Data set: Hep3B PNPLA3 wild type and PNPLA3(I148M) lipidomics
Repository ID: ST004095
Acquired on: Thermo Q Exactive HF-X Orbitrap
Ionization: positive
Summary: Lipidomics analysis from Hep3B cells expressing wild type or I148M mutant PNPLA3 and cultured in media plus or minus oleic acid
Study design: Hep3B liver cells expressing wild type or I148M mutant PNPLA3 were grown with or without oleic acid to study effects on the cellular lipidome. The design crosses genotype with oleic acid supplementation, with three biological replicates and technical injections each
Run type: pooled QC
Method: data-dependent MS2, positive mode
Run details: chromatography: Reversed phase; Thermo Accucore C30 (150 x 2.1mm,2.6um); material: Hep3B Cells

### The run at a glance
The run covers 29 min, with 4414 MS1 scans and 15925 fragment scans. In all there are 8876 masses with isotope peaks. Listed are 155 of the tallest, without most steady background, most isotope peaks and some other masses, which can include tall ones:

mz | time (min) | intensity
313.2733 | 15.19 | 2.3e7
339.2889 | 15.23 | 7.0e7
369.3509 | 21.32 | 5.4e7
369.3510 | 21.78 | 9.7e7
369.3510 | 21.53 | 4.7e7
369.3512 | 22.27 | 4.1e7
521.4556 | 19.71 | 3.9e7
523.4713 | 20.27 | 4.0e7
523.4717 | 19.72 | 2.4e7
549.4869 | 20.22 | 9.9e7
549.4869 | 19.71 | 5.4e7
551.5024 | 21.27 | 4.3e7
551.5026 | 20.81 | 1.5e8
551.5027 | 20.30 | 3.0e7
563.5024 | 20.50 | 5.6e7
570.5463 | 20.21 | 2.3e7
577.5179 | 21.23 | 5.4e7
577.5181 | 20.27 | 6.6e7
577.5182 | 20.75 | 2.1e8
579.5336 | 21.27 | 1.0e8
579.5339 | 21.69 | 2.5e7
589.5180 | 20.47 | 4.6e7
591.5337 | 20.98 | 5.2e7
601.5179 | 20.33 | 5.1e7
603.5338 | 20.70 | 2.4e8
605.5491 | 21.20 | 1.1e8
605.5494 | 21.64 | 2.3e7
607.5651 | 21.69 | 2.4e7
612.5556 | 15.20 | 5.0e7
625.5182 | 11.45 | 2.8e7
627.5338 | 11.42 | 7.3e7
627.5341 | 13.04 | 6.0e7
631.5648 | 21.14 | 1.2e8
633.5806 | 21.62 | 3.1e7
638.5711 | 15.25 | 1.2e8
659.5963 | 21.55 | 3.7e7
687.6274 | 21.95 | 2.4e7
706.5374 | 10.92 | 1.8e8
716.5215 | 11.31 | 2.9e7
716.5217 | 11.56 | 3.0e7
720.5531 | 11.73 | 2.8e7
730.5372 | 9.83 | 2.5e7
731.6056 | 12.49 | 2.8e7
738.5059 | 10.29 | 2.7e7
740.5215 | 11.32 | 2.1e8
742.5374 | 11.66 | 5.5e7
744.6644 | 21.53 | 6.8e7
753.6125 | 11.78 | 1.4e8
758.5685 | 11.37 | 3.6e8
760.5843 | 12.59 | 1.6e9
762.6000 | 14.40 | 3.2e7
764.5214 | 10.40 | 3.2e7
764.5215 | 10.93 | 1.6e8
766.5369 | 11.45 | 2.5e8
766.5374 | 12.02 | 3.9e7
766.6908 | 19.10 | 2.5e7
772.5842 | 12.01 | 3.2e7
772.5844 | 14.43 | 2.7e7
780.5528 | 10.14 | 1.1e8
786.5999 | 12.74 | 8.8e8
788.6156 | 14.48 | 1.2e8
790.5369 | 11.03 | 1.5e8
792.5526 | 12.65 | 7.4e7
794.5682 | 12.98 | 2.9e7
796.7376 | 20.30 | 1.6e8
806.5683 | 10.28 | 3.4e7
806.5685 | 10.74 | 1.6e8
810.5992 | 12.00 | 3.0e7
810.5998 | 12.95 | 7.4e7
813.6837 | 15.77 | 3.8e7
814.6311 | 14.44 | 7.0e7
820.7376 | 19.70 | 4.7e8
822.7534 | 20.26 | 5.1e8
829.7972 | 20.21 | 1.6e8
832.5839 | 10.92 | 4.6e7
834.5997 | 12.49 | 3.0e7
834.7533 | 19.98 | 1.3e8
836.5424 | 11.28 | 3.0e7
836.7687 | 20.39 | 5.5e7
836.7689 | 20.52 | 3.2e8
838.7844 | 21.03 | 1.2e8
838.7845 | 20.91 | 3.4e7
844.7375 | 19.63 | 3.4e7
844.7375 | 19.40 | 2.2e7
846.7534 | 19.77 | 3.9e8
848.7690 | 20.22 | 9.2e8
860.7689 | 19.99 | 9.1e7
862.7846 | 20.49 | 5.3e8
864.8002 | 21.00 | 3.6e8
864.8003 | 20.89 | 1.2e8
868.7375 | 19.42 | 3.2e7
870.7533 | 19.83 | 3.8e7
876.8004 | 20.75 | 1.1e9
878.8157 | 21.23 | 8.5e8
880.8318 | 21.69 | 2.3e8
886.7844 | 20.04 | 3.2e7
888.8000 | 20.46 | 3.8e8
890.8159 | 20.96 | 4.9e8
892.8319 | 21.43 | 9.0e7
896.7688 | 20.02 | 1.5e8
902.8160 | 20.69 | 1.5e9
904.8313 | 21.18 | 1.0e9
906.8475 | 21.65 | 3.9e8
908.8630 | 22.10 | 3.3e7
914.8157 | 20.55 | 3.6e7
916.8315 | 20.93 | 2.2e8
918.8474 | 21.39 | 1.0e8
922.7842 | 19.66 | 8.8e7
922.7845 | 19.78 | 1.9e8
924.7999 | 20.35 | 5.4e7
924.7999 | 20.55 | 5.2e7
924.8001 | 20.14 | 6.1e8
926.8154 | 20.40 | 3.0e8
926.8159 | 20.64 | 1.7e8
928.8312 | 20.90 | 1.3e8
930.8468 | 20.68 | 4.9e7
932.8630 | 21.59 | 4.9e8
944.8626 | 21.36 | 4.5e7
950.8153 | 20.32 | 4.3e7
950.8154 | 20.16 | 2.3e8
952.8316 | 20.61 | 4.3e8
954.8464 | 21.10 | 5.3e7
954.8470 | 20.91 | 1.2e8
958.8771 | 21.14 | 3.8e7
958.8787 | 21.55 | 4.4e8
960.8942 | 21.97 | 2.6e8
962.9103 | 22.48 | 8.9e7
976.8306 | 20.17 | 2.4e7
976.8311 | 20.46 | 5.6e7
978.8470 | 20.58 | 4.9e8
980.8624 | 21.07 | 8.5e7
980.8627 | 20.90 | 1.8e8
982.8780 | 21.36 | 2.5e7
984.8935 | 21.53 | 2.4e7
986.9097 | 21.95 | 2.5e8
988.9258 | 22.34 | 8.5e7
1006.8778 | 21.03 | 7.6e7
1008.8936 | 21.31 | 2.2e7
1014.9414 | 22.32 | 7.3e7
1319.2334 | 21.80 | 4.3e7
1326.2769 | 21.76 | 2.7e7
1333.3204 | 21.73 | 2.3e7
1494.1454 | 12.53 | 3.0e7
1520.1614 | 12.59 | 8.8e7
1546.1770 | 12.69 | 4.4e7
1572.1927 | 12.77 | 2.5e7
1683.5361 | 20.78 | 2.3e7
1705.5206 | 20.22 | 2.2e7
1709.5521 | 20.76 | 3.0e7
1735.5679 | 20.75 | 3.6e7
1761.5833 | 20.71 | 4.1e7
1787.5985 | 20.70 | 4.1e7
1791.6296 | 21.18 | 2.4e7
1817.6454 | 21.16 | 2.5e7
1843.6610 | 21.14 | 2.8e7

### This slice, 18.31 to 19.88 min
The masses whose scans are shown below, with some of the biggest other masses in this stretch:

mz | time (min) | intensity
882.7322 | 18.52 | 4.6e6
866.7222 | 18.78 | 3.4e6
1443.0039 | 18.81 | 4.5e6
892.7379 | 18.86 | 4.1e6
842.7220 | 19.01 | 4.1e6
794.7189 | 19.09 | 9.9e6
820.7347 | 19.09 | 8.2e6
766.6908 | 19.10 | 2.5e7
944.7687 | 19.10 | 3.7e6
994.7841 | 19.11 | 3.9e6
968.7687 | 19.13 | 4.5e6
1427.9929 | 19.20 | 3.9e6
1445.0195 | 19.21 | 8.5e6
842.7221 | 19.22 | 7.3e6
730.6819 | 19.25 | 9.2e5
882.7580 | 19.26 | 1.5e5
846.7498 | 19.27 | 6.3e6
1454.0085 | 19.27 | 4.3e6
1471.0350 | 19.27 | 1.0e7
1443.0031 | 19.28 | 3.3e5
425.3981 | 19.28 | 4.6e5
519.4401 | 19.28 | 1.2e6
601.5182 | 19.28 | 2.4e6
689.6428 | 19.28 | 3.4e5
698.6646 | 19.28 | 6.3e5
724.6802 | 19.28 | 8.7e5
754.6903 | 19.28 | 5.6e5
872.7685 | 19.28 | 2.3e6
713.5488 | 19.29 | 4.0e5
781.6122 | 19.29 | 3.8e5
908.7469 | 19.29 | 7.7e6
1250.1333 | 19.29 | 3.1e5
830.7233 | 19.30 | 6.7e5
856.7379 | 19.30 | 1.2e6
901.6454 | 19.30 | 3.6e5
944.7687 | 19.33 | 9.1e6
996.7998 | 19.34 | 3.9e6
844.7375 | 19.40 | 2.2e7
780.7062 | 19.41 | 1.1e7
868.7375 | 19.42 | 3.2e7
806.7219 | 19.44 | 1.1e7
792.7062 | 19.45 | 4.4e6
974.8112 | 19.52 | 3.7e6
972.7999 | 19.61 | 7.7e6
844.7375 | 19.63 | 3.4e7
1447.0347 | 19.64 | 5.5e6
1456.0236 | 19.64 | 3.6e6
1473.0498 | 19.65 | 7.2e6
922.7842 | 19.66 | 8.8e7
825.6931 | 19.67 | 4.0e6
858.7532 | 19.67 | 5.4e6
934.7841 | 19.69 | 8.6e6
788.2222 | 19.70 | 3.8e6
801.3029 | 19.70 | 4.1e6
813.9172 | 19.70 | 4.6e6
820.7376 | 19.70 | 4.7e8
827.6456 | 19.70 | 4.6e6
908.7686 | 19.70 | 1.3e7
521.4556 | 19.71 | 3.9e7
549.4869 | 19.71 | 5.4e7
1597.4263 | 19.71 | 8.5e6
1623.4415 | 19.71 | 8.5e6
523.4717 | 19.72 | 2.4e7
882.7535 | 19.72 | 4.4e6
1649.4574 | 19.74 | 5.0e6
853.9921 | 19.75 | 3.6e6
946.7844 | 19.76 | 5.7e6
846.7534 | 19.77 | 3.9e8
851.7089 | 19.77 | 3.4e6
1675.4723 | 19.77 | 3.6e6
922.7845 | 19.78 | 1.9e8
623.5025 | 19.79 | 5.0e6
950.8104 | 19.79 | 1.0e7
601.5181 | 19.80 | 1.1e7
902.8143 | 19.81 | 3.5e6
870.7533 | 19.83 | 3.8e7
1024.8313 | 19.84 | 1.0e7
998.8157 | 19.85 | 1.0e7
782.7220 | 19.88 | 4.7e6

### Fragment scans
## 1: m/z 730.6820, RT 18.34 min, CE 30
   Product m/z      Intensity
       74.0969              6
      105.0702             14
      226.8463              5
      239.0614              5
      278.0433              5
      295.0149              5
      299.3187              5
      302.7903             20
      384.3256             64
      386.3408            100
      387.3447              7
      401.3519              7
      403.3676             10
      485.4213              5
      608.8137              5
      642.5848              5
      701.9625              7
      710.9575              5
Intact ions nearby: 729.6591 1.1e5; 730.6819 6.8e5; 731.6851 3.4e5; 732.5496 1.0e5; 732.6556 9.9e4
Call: No confident match or formula.

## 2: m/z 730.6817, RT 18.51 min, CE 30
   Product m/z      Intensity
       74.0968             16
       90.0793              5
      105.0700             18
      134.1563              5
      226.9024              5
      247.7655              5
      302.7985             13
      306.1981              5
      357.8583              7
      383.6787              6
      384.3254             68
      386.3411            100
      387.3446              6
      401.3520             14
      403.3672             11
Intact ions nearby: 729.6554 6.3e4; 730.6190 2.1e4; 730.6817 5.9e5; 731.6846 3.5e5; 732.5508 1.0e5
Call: Unassigned.

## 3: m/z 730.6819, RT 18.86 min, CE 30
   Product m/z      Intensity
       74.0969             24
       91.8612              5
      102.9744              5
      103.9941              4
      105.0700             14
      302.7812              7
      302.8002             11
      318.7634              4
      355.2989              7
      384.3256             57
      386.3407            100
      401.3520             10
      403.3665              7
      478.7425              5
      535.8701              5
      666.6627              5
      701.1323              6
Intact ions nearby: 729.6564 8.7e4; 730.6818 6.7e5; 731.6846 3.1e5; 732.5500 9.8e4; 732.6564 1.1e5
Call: No confident match or formula.

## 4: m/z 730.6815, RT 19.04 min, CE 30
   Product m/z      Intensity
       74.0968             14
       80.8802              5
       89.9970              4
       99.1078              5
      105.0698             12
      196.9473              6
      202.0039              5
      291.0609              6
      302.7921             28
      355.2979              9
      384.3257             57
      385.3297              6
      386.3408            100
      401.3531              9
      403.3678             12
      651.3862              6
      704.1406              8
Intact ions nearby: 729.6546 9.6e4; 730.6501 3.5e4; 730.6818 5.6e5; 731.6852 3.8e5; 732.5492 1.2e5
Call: Unknown.

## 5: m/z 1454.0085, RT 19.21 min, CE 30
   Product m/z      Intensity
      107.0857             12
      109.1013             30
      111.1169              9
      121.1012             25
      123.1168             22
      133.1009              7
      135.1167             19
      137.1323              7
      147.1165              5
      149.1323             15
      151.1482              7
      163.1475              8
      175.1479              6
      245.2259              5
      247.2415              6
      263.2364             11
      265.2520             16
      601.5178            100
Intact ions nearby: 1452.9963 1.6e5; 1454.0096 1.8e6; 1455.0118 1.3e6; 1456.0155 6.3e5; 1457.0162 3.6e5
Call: The ion is C81H147O17P2+.

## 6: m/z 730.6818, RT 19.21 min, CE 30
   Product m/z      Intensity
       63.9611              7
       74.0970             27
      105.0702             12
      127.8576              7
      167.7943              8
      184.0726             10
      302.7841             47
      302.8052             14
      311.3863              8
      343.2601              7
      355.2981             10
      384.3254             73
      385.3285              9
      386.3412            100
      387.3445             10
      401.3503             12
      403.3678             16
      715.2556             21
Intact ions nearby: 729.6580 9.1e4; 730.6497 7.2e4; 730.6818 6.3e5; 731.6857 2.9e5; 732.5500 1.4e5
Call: No confident match or formula.

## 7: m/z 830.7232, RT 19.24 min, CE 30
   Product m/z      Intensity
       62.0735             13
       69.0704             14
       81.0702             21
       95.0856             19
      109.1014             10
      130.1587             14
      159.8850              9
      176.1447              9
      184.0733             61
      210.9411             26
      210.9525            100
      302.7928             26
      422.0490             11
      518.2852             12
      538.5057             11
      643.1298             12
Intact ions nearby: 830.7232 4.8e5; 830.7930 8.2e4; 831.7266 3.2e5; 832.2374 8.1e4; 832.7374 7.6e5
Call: Unassigned.

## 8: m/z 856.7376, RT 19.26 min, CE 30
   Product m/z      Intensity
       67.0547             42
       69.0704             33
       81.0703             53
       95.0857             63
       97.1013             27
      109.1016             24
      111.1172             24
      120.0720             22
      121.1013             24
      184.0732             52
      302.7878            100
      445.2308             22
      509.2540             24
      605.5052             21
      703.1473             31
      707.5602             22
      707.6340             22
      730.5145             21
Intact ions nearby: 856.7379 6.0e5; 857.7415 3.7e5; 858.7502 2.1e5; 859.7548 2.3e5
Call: No annotation.

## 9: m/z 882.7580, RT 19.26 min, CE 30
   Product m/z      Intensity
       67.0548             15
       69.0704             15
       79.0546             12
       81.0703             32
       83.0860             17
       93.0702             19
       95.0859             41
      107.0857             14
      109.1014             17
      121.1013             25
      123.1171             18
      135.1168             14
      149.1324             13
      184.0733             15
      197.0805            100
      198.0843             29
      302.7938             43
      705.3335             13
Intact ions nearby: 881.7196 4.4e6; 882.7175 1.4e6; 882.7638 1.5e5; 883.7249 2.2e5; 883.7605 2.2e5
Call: Not annotated. The spectrum may be mixed.

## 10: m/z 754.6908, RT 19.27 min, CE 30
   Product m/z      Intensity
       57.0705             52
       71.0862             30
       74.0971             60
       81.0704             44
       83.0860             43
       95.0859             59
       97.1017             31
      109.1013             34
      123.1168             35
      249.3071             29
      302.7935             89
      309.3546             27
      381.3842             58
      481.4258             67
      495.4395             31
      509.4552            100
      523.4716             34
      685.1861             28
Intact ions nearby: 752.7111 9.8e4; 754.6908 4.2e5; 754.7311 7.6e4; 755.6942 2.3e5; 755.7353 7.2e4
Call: The ion is C46H92NO6+.

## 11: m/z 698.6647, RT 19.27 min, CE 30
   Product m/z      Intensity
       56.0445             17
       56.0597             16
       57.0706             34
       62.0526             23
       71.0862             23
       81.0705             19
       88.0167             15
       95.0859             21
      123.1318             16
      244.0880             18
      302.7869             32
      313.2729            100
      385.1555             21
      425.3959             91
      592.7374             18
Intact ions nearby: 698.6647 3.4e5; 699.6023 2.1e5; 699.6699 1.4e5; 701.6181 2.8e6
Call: The ion is C43H88NO5+.

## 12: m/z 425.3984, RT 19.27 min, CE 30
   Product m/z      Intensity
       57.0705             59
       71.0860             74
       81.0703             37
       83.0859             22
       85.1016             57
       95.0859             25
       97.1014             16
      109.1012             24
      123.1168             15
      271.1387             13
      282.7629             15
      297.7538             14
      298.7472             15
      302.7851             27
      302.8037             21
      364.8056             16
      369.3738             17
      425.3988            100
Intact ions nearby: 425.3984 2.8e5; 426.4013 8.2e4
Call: A weak lead: MG 24:0, C27H54O4, [M+H-H2O]+. Confidence 0.67.
Annotated peaks: 57.0705 C4H9+; 71.0860 C5H11+; 81.0703 C6H9+; 83.0859 C6H11+; 85.1016 C6H13+; 95.0859 C7H11+; 97.1014 C7H13+; 109.1012 C8H13+; 123.1168 C9H15+; 369.3738 C24H49O2+ (C3H4O lost); 425.3988 C27H53O3+ (precursor)

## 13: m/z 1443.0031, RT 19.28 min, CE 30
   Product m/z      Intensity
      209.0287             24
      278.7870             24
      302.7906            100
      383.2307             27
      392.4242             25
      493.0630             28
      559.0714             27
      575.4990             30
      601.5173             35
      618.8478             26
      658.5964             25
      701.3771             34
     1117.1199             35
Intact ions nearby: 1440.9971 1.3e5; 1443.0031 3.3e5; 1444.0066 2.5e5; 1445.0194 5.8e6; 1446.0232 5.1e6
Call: Best ion formula, uncertain: C79H146NO17P2+. Another ion of the same compound would help confirm this. Much of the strong signal is not assigned to this ion.

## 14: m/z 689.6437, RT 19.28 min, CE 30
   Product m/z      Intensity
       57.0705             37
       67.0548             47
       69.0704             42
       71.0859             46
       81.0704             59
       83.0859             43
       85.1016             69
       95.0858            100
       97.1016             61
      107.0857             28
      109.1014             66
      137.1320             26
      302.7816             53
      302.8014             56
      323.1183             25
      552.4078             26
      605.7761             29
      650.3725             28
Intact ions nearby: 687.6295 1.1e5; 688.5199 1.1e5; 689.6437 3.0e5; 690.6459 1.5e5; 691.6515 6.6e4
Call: Best ion formula, uncertain: C45H85O4+.
Annotated peaks: 57.0705 C4H9+; 67.0548 C5H7+; 69.0704 C5H9+; 71.0859 C5H11+; 81.0704 C6H9+; 83.0859 C6H11+; 85.1016 C6H13+; 95.0858 C7H11+; 97.1016 C7H13+; 107.0857 C8H11+; 109.1014 C8H13+; 137.1320 C10H17+

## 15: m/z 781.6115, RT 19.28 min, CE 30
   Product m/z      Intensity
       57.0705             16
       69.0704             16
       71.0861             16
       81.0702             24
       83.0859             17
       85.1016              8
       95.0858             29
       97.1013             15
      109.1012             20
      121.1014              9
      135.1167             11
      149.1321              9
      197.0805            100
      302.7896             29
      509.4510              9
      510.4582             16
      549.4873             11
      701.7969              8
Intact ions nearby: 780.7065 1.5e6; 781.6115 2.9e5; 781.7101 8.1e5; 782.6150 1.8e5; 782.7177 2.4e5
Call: Unassigned. The spectrum may be mixed.

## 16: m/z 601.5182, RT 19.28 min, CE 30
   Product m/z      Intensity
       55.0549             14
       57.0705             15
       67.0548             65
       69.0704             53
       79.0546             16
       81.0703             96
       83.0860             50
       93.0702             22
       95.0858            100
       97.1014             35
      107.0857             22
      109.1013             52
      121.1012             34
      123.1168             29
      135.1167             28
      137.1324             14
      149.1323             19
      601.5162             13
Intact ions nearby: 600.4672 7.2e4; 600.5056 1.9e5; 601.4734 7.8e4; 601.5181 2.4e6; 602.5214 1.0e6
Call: The ion is C39H69O4+. Confidence 0.99.
Annotated peaks: 55.0549 C4H7+; 57.0705 C4H9+; 67.0548 C5H7+; 69.0704 C5H9+; 79.0546 C6H7+; 81.0703 C6H9+; 83.0860 C6H11+; 93.0702 C7H9+; 95.0858 C7H11+; 97.1014 C7H13+; 107.0857 C8H11+; 109.1013 C8H13+; 121.1012 C9H13+; 123.1168 C9H15+; 135.1167 C10H15+; 137.1324 C10H17+; 149.1323 C11H17+; 601.5162 C39H69O4+ (precursor)

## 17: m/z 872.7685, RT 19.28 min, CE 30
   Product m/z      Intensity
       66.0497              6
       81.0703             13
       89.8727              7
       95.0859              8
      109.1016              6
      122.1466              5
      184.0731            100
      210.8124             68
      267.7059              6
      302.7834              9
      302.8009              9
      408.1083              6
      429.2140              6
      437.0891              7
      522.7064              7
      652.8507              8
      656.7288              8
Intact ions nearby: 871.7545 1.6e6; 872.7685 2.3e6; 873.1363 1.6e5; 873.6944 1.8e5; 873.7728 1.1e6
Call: No annotation.

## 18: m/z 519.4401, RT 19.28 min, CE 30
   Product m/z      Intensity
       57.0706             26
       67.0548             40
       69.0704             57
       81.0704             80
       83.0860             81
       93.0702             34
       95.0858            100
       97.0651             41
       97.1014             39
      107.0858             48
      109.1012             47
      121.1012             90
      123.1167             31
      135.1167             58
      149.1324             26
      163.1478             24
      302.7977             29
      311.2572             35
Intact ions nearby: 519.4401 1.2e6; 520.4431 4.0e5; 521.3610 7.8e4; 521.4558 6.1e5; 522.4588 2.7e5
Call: The ion is C33H59O4+. Confidence 0.93. Class: Glycerolipids.
Annotated peaks: 57.0706 C4H9+; 67.0548 C5H7+; 69.0704 C5H9+; 81.0704 C6H9+; 83.0860 C6H11+; 93.0702 C7H9+; 95.0858 C7H11+; 97.0651 C6H9O+; 97.1014 C7H13+; 107.0858 C8H11+; 109.1012 C8H13+; 121.1012 C9H13+; 123.1167 C9H15+; 135.1167 C10H15+; 149.1324 C11H17+; 163.1478 C12H19+

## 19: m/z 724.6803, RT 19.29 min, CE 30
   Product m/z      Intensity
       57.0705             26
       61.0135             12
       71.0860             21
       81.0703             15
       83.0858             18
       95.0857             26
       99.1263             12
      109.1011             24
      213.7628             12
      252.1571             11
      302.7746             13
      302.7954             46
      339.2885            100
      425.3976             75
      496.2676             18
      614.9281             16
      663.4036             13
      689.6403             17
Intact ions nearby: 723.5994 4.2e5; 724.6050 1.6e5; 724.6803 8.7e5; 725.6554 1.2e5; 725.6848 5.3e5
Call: Best ion formula, uncertain: C45H90NO5+.

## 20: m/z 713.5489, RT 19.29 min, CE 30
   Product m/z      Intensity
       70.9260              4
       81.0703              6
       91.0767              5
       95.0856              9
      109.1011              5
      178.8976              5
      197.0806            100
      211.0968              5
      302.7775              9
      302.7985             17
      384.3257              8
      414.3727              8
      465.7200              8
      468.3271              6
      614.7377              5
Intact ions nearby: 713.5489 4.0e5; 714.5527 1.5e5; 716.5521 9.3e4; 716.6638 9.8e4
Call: Unassigned.

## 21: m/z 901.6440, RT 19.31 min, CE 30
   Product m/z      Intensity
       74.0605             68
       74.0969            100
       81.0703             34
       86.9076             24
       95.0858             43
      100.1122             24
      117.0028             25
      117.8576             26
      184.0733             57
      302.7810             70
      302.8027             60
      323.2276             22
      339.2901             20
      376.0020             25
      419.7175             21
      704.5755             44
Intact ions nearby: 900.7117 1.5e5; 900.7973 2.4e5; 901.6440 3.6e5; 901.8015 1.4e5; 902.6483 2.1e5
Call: No confident match or formula.

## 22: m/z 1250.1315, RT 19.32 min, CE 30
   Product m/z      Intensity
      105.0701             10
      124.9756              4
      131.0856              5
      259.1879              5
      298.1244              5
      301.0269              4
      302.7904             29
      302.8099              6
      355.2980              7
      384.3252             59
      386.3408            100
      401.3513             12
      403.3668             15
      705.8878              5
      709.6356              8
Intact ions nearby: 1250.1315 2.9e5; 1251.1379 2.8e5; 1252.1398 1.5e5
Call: No confident match or formula.

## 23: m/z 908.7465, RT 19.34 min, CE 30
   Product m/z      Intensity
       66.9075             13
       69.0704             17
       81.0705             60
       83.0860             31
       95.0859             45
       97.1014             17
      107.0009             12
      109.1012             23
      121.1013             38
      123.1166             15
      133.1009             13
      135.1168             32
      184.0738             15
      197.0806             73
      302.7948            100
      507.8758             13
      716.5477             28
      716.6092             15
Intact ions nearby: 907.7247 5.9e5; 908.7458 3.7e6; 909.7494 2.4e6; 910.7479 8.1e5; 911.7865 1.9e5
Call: Unknown.

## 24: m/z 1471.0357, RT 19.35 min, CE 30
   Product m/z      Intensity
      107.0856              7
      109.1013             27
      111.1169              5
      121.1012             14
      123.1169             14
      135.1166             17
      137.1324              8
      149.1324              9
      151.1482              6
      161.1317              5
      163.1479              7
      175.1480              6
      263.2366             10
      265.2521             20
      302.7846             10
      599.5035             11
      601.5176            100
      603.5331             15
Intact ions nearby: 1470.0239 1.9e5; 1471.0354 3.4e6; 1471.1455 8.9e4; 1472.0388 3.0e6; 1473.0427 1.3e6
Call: The ion is C81H150NO17P2+. Another ion of the same compound would help confirm this. Much of the strong signal is not assigned to this ion.

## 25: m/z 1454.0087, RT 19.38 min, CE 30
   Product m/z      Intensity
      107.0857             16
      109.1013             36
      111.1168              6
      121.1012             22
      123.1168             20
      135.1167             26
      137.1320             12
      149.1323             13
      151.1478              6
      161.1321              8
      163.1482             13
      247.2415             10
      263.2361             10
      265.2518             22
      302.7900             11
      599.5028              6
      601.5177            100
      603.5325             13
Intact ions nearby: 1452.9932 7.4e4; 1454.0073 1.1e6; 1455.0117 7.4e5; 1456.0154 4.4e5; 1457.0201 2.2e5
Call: The ion is C81H147O17P2+. Confidence 0.99.
Annotated peaks: 107.0857 C8H11+; 109.1013 C8H13+; 111.1168 C8H15+; 121.1012 C9H13+; 123.1168 C9H15+; 135.1167 C10H15+; 137.1320 C10H17+; 149.1323 C11H17+; 151.1478 C11H19+; 161.1321 C12H17+; 163.1482 C12H19+

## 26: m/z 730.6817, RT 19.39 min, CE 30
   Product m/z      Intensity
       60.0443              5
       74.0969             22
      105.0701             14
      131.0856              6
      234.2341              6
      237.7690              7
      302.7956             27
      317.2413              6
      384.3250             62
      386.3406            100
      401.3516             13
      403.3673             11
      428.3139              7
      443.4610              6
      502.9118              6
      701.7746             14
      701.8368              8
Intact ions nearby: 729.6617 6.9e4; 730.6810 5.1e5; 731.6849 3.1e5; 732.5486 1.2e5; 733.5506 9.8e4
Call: Tentative formulas, best first: C44H93NO4P+, score 0.14.

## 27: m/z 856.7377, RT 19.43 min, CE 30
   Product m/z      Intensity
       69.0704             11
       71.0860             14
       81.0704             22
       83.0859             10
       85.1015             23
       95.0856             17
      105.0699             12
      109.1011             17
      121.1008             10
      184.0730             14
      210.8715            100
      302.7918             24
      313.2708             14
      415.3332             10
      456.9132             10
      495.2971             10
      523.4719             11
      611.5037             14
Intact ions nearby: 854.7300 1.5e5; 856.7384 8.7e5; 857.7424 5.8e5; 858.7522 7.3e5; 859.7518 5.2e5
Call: Best ion formula, uncertain: C54H98NO6+. Confidence 0.79. Class: Glycerolipids.
Annotated peaks: 69.0704 C5H9+; 71.0860 C5H11+; 81.0704 C6H9+; 83.0859 C6H11+; 85.1015 C6H13+; 95.0856 C7H11+; 105.0699 C8H9+; 109.1011 C8H13+; 121.1008 C9H13+; 523.4719 C33H63O4+; 611.5037 C40H67O4+

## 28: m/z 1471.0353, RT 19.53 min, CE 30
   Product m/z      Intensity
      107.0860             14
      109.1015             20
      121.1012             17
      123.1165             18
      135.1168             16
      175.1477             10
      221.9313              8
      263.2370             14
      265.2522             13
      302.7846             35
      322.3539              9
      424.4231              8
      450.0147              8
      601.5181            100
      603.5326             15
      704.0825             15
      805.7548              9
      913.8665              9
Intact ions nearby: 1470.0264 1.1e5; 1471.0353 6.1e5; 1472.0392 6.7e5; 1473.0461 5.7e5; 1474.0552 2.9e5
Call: Best ion formula, uncertain: C81H150NO17P2+. Much of the strong signal is not assigned to this ion.

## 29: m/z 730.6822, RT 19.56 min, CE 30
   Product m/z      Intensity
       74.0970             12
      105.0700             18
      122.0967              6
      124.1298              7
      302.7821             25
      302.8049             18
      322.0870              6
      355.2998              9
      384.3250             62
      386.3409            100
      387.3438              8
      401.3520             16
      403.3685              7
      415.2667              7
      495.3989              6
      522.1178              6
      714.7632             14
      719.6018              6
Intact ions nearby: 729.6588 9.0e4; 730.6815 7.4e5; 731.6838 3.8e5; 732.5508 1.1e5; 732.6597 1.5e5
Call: Tentative formulas, best first: C44H93NO4P+, score 0.37.

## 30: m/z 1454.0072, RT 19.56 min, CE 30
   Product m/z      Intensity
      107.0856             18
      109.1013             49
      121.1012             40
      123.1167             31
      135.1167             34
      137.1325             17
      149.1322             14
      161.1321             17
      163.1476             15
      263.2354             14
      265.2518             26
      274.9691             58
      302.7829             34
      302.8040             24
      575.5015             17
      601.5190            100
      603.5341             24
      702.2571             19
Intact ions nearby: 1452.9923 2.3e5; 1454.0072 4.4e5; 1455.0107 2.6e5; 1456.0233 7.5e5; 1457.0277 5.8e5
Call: The ion is C81H147O17P2+. A better scan would help confirm this.

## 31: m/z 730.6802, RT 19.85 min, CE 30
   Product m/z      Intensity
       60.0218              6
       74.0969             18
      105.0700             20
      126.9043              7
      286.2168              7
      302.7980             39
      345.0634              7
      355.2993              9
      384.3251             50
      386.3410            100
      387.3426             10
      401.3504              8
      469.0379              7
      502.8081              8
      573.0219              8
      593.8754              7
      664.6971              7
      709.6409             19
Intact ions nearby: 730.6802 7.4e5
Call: No confident match or formula.

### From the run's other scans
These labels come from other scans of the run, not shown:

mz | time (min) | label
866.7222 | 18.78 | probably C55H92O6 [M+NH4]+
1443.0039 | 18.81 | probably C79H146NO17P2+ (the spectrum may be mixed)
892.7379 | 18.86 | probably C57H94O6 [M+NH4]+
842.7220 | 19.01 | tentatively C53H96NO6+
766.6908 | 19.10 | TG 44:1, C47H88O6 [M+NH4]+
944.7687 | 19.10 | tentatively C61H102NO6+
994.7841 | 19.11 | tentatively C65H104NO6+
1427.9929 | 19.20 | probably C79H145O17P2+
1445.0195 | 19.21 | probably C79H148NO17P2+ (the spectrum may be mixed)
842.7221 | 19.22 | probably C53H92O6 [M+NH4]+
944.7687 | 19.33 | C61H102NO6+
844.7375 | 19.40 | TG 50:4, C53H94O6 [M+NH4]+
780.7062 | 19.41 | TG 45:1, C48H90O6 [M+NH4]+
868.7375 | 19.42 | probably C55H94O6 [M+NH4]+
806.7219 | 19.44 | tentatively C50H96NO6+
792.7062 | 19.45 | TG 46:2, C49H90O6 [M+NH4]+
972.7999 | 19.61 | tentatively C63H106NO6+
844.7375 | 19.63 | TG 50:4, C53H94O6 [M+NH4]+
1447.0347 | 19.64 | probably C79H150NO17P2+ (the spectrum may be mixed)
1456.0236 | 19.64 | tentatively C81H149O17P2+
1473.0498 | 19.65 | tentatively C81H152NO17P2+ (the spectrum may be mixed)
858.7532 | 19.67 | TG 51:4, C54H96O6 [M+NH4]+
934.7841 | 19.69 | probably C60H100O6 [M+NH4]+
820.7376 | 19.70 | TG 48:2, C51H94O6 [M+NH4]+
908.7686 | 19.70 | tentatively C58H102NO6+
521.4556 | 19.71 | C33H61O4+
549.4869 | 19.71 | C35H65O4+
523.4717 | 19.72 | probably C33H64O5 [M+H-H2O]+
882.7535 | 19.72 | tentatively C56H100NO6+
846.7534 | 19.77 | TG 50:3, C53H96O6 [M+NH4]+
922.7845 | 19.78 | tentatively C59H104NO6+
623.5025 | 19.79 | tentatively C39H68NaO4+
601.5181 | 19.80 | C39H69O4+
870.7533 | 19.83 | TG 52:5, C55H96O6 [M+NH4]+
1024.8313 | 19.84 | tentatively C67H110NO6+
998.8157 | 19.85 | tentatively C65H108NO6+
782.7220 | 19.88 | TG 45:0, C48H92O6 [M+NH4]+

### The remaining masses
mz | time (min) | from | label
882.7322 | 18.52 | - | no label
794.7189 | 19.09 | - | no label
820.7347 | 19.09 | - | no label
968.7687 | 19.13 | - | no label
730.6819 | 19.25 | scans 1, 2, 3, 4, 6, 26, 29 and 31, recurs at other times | no label (perhaps background, or a peak's tail)
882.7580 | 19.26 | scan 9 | no label
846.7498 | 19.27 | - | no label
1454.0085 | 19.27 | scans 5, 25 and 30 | probably C81H147O17P2+
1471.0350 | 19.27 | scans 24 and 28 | probably C81H150NO17P2+ (the spectrum may be mixed)
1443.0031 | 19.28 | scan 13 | tentatively C79H146NO17P2+ (the spectrum may be mixed)
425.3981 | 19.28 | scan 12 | tentatively MG 24:0, C27H54O4 [M+H-H2O]+
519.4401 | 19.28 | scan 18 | C33H59O4+
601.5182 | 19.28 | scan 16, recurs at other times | C39H69O4+ (perhaps background, or a peak's tail)
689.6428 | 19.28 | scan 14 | tentatively C45H85O4+
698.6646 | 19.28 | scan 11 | probably C43H88NO5+
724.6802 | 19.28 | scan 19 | tentatively C45H90NO5+
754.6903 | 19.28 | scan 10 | probably C46H92NO6+
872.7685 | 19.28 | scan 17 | no label
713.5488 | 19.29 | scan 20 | no label
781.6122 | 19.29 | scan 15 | no label
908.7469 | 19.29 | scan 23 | no label
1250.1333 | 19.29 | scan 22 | no label
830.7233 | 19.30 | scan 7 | no label
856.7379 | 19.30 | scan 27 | tentatively C54H98NO6+
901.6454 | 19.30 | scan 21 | no label
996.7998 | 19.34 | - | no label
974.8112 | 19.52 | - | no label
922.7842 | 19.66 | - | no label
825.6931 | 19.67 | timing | probably [M+Na]+ of the molecule that gives 820.7376 (TG 48:2)
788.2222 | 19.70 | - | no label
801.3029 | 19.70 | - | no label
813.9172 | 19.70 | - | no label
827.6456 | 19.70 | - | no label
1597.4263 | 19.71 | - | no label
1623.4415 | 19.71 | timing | probably [2M+NH4]+ of the molecule that gives 820.7376 (TG 48:2)
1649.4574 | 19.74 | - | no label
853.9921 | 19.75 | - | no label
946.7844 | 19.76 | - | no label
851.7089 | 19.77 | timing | probably [M+Na]+ of the molecule that gives 846.7534 (TG 50:3)
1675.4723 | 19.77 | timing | probably [2M+NH4]+ of the molecule that gives 846.7534 (TG 50:3)
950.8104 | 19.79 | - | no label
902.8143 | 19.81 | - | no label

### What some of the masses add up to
- At 19.70 min, 3 masses probably come from one molecule, TG 48:2 (C51H94O6): 820.7376 [M+NH4]+, 825.6931 [M+Na]+ and 1623.4415 [2M+NH4]+.
- At 19.77 min, 3 masses probably come from one molecule, TG 50:3 (C53H96O6): 846.7534 [M+NH4]+, 851.7089 [M+Na]+ and 1675.4723 [2M+NH4]+.